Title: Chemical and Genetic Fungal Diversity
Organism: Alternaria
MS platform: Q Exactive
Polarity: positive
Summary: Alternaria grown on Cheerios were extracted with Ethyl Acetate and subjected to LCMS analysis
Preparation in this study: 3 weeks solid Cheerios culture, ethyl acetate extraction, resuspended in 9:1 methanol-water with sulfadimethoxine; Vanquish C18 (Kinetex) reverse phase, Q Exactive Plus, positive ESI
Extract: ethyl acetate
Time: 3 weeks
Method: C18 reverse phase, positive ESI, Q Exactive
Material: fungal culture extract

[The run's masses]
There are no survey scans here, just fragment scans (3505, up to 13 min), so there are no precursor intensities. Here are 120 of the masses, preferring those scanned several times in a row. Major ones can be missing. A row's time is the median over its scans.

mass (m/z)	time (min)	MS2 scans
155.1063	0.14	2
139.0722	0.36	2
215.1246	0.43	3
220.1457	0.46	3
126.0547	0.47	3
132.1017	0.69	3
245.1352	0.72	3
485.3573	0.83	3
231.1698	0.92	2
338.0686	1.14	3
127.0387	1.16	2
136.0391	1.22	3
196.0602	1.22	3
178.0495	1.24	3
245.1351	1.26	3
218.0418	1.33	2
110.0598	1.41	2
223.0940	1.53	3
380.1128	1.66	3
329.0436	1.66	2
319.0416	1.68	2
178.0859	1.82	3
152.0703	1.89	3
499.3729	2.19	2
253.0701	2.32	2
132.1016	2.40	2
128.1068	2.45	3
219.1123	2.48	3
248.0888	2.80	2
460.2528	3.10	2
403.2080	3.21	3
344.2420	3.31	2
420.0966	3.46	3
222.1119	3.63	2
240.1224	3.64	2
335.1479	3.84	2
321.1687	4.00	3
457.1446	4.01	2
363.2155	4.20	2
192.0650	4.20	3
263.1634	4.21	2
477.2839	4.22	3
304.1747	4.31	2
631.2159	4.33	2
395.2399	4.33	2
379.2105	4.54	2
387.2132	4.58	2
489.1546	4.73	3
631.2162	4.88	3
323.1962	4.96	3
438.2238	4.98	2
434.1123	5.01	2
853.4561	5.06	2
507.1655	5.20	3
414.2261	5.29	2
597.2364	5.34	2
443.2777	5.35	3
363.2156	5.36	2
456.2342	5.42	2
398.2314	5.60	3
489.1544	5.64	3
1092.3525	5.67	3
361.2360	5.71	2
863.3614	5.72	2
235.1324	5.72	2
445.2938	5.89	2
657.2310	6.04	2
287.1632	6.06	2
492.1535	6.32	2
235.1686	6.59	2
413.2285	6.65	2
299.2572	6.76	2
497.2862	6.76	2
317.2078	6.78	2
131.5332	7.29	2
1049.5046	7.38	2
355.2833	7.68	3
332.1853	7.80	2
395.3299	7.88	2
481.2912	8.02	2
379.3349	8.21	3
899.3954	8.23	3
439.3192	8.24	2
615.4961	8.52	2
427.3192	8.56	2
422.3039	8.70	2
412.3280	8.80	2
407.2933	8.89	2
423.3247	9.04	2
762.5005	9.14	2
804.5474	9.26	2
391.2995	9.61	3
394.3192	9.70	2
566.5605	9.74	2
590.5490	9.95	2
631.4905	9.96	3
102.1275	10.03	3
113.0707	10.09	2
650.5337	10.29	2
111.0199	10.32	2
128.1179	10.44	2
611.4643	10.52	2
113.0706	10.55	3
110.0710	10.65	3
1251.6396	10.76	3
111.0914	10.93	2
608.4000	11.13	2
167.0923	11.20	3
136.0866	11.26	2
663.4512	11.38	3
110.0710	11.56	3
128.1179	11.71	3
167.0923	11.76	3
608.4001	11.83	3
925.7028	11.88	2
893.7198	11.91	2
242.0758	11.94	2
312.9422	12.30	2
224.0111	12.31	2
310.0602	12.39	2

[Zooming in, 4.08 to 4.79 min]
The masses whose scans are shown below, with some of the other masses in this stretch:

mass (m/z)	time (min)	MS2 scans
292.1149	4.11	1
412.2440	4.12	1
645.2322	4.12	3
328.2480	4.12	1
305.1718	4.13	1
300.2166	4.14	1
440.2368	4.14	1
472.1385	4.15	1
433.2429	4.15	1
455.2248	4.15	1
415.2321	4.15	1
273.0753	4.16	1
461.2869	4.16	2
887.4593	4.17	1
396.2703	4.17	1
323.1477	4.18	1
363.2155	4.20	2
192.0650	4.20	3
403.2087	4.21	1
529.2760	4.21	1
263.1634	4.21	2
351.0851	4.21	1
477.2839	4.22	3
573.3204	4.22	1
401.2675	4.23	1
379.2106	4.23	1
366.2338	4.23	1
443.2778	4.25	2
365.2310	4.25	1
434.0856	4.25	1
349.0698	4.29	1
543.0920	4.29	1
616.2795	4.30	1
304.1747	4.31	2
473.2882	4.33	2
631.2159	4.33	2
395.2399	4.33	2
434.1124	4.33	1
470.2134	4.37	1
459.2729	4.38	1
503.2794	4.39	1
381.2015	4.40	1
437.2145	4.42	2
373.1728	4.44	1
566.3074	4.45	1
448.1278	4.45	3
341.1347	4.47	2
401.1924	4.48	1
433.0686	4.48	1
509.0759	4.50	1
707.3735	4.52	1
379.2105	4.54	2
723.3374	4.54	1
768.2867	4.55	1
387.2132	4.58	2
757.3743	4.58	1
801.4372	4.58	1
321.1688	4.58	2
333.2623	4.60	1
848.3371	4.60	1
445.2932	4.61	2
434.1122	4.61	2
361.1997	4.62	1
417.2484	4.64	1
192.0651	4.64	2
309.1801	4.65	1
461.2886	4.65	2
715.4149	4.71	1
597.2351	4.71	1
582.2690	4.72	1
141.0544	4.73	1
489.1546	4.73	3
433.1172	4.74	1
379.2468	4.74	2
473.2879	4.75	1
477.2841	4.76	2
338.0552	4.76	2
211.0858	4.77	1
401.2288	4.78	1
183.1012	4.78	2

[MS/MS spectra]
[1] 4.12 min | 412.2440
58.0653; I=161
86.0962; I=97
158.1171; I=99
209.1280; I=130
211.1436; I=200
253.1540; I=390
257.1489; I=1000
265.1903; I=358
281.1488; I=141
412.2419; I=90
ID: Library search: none. No formula scored well. Small ions: 158.1171 C8H16NO2+, 86.0962 C5H12N+, 58.0653 C3H8N+.

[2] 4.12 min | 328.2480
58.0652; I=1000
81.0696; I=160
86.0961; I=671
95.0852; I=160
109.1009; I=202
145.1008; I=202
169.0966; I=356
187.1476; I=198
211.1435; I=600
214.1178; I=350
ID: The ion is C18H34NO4+. A better scan would help confirm this. Estimated probability 0.93.
Annotated peaks:
  81.0696 = C6H9+
  95.0852 = C7H11+
  109.1009 = C8H13+
  145.1008 = C11H13+

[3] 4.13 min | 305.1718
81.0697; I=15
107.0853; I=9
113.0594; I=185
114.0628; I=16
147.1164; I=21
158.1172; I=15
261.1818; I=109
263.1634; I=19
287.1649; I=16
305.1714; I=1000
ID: Best ion formula, uncertain: C16H26NaO4+. Estimated probability 0.68.
Annotated peaks:
  81.0697 = C6H9+
  107.0853 = C8H11+
  113.0594 = C6H9O2+
  147.1164 = C11H15+
  261.1818 = C15H26NaO2+ (loss of CO2)
  263.1634 = C16H23O3+
  305.1714 = C16H26NaO4+ (precursor)

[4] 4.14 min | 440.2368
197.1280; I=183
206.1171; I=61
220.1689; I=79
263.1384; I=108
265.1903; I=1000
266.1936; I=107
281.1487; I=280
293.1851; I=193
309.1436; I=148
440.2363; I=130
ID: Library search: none. Ranked ion formulas (unconfirmed): C21H34N3O7+, score 0.16.

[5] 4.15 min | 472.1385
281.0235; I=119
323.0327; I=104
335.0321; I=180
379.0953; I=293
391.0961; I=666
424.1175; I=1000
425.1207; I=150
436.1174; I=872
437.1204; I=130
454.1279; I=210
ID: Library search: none. No formula scored well. Neutral losses: H2O to 454.1279, 2 H2O to 436.1174.

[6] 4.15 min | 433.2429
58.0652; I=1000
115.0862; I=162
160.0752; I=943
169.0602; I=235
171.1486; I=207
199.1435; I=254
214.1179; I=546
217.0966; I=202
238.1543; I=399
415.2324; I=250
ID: [M+H]+ of C22H32N4O5; a weak lead is CC(C)CC1NC(=O)C(C)N(C)C(=O)CNC(=O)C(C(O)c2ccccc2)N(C)C1=O or something close to it. Estimated probability 0.66.
Annotated peaks:
  58.0652 = C3H8N+
  115.0862 = C5H11N2O+
  160.0752 = C10H10NO+
  169.0602 = C7H9N2O3+
  171.1486 = C9H19N2O+
  199.1435 = C10H19N2O2+
  214.1179 = C9H16N3O3+
  217.0966 = C12H13N2O2+
  238.1543 = C12H20N3O2+
  415.2324 = C22H31N4O4+ (loss of H2O)

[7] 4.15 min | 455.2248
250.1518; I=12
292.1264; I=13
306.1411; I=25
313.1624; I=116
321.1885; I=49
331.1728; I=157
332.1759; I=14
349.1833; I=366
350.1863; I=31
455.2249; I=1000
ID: Comes out with scan 6, and together they fit one molecule, C22H32N4O5, as [M+H]+ there and [M+Na]+ here. [M+Na]+ of C22H32N4O5; a weak lead is CC(C)CC1NC(=O)C(C)N(C)C(=O)CNC(=O)C(C(O)c2ccccc2)N(C)C1=O or something close to it. Estimated probability 0.52.
Annotated peaks:
  306.1411 = C13H21N3NaO4+
  313.1624 = C15H22N4NaO2+
  321.1885 = C14H26N4NaO3+
  331.1728 = C15H24N4NaO3+
  349.1833 = C15H26N4NaO4+
  455.2249 = C22H32N4NaO5+ (precursor)

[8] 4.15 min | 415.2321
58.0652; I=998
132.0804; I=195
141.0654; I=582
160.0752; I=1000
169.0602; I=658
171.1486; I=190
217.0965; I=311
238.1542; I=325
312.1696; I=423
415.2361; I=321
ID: [M+H]+ of C22H30N4O4; a weak lead is Tentoxin, CC(C)CC1NC(=O)C(C)N(C)C(=O)CNC(=O)C(=Cc2ccccc2)N(C)C1=O or something close to it. Estimated probability 0.67.
Annotated peaks:
  58.0652 = C3H8N+
  132.0804 = C9H10N+
  141.0654 = C6H9N2O2+
  160.0752 = C10H10NO+
  169.0602 = C7H9N2O3+
  171.1486 = C9H19N2O+
  217.0965 = C12H13N2O2+
  238.1542 = C12H20N3O2+
  312.1696 = C18H22N3O2+
  415.2361 = C22H31N4O4+ (precursor)

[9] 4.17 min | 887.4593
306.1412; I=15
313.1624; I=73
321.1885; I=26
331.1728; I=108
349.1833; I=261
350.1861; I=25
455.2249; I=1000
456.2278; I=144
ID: Comes out with scan 6, and together they fit one molecule, C22H32N4O5, as [M+H]+ there and [2M+Na]+ here. That would make the ion C44H64N8NaO10+.

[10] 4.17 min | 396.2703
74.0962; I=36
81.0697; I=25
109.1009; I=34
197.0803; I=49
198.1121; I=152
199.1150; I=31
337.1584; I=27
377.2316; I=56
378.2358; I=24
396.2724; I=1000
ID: C20H39NNaO5+; most likely C20H39NO5 as [M+Na]+. No structure assigned. This ion alone may not settle the call. Estimated probability 0.76.
Annotated peaks:
  74.0962 = C4H12N+
  81.0697 = C6H9+
  109.1009 = C8H13+
  197.0803 = C10H13O4+
  198.1121 = C10H16NO3+
  396.2724 = C20H39NNaO5+ (precursor)

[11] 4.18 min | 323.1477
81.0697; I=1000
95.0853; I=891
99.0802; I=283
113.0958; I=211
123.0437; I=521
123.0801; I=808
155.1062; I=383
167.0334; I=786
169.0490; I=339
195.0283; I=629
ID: [M+H]+ of C17H22O6; best candidate, uncertain: COC1CCCC(C)OC(=O)Cc2cc(O)cc(O)c2C(=O)C1. Estimated probability 0.58.
Annotated peaks:
  81.0697 = C6H9+
  95.0853 = C7H11+
  99.0802 = C6H11O+
  113.0958 = C7H13O+
  123.0437 = C7H7O2+
  123.0801 = C8H11O+
  155.1062 = C9H15O2+
  167.0334 = C8H7O4+
  169.0490 = C8H9O4+
  195.0283 = C9H7O5+
Candidates for C17H22O6 [M+H]+, with the chance of each:
  COC1CCCC(C)OC(=O)Cc2cc(O)cc(O)c2C(=O)C1 0.58
  COC1CCC(=O)c2c(O)cc(O)cc2CC(=O)OC(C)CC1 0.05
  none of these 0.37

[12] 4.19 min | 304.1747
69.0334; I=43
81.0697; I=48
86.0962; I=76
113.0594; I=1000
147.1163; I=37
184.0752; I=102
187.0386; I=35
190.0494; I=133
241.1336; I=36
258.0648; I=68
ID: Best ion formula, uncertain: C14H26NO6+. Estimated probability 0.60.
Annotated peaks:
  69.0334 = C4H5O+
  81.0697 = C6H9+
  86.0962 = C5H12N+
  113.0594 = C6H9O2+

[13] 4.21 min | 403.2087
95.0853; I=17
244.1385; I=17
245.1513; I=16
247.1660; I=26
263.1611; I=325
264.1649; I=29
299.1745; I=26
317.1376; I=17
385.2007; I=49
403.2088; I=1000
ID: C21H32NaO6+; most likely C21H32O6 as [M+Na]+. No structure assigned. Estimated probability 0.85.
Annotated peaks:
  95.0853 = C7H11+
  245.1513 = C14H22NaO2+
  247.1660 = C14H24NaO2+
  263.1611 = C14H24NaO3+
  403.2088 = C21H32NaO6+ (precursor)

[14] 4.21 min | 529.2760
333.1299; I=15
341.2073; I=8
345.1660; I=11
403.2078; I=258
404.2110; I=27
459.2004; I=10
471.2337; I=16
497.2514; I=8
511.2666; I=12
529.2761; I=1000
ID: C28H42NaO8+; most likely C28H42O8 as [M+Na]+. No structure assigned. Estimated probability 0.72.
Annotated peaks:
  333.1299 = C16H22NaO6+
  345.1660 = C18H26NaO5+
  403.2078 = C21H32NaO6+
  471.2337 = C25H36NaO7+ (loss of C3H6O)
  511.2666 = C28H40NaO7+ (loss of H2O)
  529.2761 = C28H42NaO8+ (precursor)

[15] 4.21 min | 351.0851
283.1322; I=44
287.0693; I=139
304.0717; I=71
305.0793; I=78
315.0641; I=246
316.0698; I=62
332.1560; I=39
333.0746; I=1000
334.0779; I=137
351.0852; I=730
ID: C20H15O6+; most likely C20H14O6 as [M+H]+. No structure assigned. Estimated probability 0.90.
Annotated peaks:
  287.0693 = C19H11O3+ (loss of CH2O2 + H2O)
  305.0793 = C19H13O4+ (loss of CH2O2)
  315.0641 = C20H11O4+ (loss of 2 H2O)
  333.0746 = C20H13O5+ (loss of H2O)
  351.0852 = C20H15O6+ (precursor)
Candidates for C20H14O6 [M+H]+, with the chance of each:
  Stemphyltoxin II, O=C1CCC2(O)c3c(ccc(O)c31)-c1ccc(O)c3c1C2C1OC1C3=O 0.10
  O=C1C=Cc2c3c4c(c(O)ccc4c4ccc(O)c1c24)C(O)C(O)C3O 0.09
  Alteichin, O=C1CC(O)C2c3c(ccc(O)c31)-c1ccc(O)c3c1C2(O)C=CC3=O 0.04
  none of these 0.77

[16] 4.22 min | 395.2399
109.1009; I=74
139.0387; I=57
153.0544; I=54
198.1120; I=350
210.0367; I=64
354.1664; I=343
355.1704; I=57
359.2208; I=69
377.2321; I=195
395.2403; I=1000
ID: C22H35O6+; most likely C22H34O6 as [M+H]+. No structure assigned. A better scan would help confirm this. Estimated probability 0.79.
Annotated peaks:
  109.1009 = C8H13+
  139.0387 = C7H7O3+
  153.0544 = C8H9O3+
  359.2208 = C22H31O4+ (loss of 2 H2O)
  377.2321 = C22H33O5+ (loss of H2O)
  395.2403 = C22H35O6+ (precursor)

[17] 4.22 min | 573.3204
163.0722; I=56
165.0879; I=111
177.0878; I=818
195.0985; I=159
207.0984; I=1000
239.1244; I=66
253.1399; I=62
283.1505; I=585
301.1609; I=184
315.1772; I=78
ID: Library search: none. No formula scored well.

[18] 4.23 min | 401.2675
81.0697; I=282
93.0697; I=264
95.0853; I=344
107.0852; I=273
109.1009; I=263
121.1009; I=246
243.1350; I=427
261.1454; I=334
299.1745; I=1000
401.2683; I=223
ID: The ion is C25H37O4+. Estimated probability 1.00.
Annotated peaks:
  81.0697 = C6H9+
  93.0697 = C7H9+
  95.0853 = C7H11+
  107.0852 = C8H11+
  109.1009 = C8H13+
  401.2683 = C25H37O4+ (precursor)

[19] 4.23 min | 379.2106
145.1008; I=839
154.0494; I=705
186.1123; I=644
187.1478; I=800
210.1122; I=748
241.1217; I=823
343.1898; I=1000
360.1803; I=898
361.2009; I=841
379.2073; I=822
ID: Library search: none. No formula scored well. Neutral losses: H2O to 361.2009, 2 H2O to 343.1898. Small ions: 154.0494 C7H8NO3+, 145.1008 C11H13+.

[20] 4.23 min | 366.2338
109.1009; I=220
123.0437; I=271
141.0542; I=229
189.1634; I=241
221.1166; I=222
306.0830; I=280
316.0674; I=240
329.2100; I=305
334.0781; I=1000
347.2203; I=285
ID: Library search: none. No formula scored well. Small ions: 141.0542 C7H9O3+, 123.0437 C7H7O2+, 109.1009 C8H13+.

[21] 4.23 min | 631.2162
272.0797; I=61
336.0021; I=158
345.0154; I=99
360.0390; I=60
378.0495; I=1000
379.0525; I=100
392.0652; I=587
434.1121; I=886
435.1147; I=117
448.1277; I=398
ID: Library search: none. No formula scored well.

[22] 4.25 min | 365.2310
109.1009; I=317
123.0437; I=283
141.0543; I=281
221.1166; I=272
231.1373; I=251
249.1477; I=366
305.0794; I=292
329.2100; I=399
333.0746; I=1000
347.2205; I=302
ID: C21H33O5+; most likely C21H32O5 as [M+H]+. No structure assigned. Estimated probability 0.85.
Annotated peaks:
  109.1009 = C8H13+
  123.0437 = C7H7O2+
  141.0543 = C7H9O3+
  221.1166 = C13H17O3+
  231.1373 = C15H19O2+
  249.1477 = C15H21O3+
  329.2100 = C21H29O3+ (loss of 2 H2O)
  347.2205 = C21H31O4+ (loss of H2O)

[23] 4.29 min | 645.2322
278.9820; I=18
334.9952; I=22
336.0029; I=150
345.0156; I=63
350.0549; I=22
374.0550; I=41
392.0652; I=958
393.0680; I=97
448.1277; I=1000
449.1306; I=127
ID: Best ion formula, uncertain: C33H39O13+. The selected precursor is its M+2 isotope peak.

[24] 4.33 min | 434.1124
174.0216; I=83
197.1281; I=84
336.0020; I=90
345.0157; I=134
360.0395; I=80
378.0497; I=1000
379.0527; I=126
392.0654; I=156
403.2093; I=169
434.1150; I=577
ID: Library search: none. No formula scored well. Neutral losses: C3H6 to 392.0654, C4H8 to 378.0497.

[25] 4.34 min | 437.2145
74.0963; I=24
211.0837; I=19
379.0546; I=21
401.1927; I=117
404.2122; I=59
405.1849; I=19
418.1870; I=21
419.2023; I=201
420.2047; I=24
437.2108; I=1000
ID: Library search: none. No formula scored well. Neutral losses: 2 H2O to 401.1927. Small ions: 74.0963 C4H12N+.

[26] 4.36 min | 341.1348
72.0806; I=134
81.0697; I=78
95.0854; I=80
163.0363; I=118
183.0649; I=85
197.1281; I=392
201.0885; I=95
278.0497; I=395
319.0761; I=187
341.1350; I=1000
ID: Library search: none. No formula scored well. Small ions: 95.0854 C7H11+, 81.0697 C6H9+, 72.0806 C4H10N+.

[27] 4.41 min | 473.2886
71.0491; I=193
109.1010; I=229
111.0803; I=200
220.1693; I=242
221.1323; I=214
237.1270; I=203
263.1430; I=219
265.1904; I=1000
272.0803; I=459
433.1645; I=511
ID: The ion is C28H41O6+. A better scan would help confirm this.

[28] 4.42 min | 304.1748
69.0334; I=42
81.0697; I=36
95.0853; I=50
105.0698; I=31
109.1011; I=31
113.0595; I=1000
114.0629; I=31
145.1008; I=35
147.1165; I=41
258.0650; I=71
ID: [M+NH4]+ of C14H22O6; best candidate, uncertain: C=C(C)C(=O)OCCOCCOCCOC(=O)C(=C)C. Estimated probability 0.68.
Annotated peaks:
  69.0334 = C4H5O+
  95.0853 = C7H11+
  113.0595 = C6H9O2+
  147.1165 = C11H15+
Candidates for C14H22O6 [M+NH4]+, with the chance of each:
  C=C(C)C(=O)OCCOCCOCCOC(=O)C(=C)C 0.68
  none of these 0.32

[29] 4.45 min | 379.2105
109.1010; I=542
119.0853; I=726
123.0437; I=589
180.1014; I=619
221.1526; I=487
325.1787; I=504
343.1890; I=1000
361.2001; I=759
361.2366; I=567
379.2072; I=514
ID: C21H31O6+; most likely C21H30O6 as [M+H]+. No structure assigned. Estimated probability 0.84.
Annotated peaks:
  109.1010 = C8H13+
  119.0853 = C9H11+
  123.0437 = C7H7O2+
  221.1526 = C14H21O2+
  325.1787 = C21H25O3+ (loss of 3 H2O)
  343.1890 = C21H27O4+ (loss of 2 H2O)
  361.2001 = C21H29O5+ (loss of H2O)
  379.2072 = C21H31O6+ (precursor)
Candidates for C21H30O6 [M+H]+, with the chance of each:
  Tricycloalterfurene F, CC(=CC1CC2(C)OC3=C(CC2O1)C(=O)C(O)CC3)CCCC(C)C(=O)O 0.07
  Tricycloalterfurene E, CC(=CC1CC2(C)OC3=C(CC2O1)C(=O)CCC3O)CCCC(C)C(=O)O 0.03
  none of these 0.90

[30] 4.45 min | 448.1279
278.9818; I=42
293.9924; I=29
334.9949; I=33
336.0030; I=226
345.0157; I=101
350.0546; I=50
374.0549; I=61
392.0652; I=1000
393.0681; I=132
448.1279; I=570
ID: Reads as metal adduct ion. Estimated probability 0.50.

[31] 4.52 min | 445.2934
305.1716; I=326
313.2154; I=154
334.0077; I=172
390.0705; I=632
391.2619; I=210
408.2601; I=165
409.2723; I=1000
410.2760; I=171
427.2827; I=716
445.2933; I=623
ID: C27H41O5+; most likely C27H40O5 as [M+H]+. No structure assigned. Estimated probability 0.79.
Annotated peaks:
  313.2154 = C21H29O2+
  391.2619 = C27H35O2+ (loss of 3 H2O)
  409.2723 = C27H37O3+ (loss of 2 H2O)
  427.2827 = C27H39O4+ (loss of H2O)
  445.2933 = C27H41O5+ (precursor)

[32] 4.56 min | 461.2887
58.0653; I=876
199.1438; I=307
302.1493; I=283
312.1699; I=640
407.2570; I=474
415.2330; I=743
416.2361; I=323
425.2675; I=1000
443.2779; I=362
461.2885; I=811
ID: C27H41O6+; most likely C27H40O6 as [M+H]+. No structure assigned.

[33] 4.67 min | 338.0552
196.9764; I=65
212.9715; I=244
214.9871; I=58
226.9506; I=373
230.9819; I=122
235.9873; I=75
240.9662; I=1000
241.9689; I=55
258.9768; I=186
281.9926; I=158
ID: Reads as inorganic or metal-containing ion. Estimated probability 0.80.

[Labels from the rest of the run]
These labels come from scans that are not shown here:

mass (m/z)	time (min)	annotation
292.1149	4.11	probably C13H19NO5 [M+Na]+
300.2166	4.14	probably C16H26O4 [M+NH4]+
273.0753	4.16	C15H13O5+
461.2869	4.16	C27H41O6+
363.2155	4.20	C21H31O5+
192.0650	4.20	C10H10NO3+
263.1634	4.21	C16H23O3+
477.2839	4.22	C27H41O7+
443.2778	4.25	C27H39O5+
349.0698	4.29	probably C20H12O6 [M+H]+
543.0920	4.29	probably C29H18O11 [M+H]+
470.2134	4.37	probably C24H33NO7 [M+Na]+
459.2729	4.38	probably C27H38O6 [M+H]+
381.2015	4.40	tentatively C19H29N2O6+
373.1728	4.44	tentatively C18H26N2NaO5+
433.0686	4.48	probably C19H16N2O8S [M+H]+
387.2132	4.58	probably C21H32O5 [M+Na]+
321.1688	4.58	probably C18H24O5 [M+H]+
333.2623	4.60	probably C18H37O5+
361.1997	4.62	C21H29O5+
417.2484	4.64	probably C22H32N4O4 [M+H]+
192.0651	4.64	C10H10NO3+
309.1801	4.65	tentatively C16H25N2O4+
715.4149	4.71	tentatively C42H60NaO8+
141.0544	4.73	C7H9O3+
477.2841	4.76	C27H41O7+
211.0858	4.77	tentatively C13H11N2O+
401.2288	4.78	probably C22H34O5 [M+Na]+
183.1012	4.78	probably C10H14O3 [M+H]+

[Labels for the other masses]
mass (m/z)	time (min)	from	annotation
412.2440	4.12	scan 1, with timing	probably [M+K]+ of the molecule that gives 396.2703 (C20H39NO5)
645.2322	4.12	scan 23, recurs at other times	perhaps an isotope peak of C33H39O13+ (perhaps background, or a peak's tail)
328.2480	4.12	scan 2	probably C18H34NO4+
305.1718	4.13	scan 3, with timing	probably [M+Na]+ of the molecule that gives 300.2166 (C16H26O4)
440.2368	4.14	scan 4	unassigned
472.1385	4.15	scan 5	unassigned
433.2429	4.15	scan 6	tentatively CC(C)CC1NC(=O)C(C)N(C)C(=O)CNC(=O)C(C(O)c2ccccc2)N(C)C1=O or an isomer, C22H32N4O5 [M+H]+
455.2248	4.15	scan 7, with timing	probably [M+Na]+ of the molecule that gives 433.2429 (C22H32N4O5)
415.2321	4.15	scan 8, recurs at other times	tentatively Tentoxin or an isomer, C22H30N4O4 [M+H]+ (perhaps background, or a peak's tail)
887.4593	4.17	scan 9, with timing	probably [2M+Na]+ of the molecule that gives 433.2429 (C22H32N4O5)
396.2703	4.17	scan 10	probably C20H39NO5 [M+Na]+
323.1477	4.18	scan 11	tentatively COC1CCCC(C)OC(=O)Cc2cc(O)cc(O)c2C(=O)C1, C17H22O6 [M+H]+
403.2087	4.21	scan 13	probably C21H32O6 [M+Na]+
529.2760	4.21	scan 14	probably C28H42O8 [M+Na]+
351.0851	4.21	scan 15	probably C20H14O6 [M+H]+
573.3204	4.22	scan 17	unassigned
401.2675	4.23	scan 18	C25H37O4+
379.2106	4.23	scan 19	unassigned
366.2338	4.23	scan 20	unassigned
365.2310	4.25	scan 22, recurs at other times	probably C21H32O5 [M+H]+ (perhaps background, or a peak's tail)
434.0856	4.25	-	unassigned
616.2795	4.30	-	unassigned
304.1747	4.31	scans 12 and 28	tentatively C=C(C)C(=O)OCCOCCOCCOC(=O)C(=C)C, C14H22O6 [M+NH4]+, usually a lab contaminant
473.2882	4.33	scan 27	probably C28H41O6+
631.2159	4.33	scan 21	unassigned
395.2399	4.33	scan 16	probably C22H34O6 [M+H]+
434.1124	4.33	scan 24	unassigned
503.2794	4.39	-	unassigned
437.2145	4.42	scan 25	unassigned
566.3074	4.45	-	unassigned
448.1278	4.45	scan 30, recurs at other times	probably a metal adduct ion (perhaps background, or a peak's tail)
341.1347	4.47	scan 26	unassigned
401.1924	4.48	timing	probably [M+Na]+ of the molecule that gives 379.2105 (C21H30O6)
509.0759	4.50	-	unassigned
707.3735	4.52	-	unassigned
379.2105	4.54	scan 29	probably C21H30O6 [M+H]+
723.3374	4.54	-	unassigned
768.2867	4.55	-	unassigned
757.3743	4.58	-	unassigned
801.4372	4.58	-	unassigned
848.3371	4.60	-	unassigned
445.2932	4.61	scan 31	probably C27H40O5 [M+H]+
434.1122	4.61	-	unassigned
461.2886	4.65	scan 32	probably C27H40O6 [M+H]+
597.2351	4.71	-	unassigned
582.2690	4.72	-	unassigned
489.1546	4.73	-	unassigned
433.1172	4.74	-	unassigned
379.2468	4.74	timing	probably [M+H]+ of the molecule that gives 401.2288 (C22H34O5)
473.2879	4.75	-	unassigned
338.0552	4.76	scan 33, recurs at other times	probably an inorganic or metal-containing ion (perhaps background, or a peak's tail)

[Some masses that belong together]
- At 4.14 min, 2 masses probably come from one molecule, C16H26O4: 300.2166 [M+NH4]+ and 305.1718 [M+Na]+.
- At 4.15 min, 3 masses probably come from one molecule, tentatively CC(C)CC1NC(=O)C(C)N(C)C(=O)CNC(=O)C(C(O)c2ccccc2)N(C)C1=O or an isomer (C22H32N4O5): 433.2429 [M+H]+, 455.2248 [M+Na]+ and 887.4593 [2M+Na]+.
- At 4.17 min, 2 masses probably come from one molecule, C20H39NO5: 396.2703 [M+Na]+ and 412.2440 [M+K]+.
- At 4.54 min, 2 masses probably come from one molecule, C21H30O6: 379.2105 [M+H]+ and 401.1924 [M+Na]+.
- At 4.78 min, 2 masses probably come from one molecule, C22H34O5: 401.2288 [M+Na]+ and 379.2468 [M+H]+.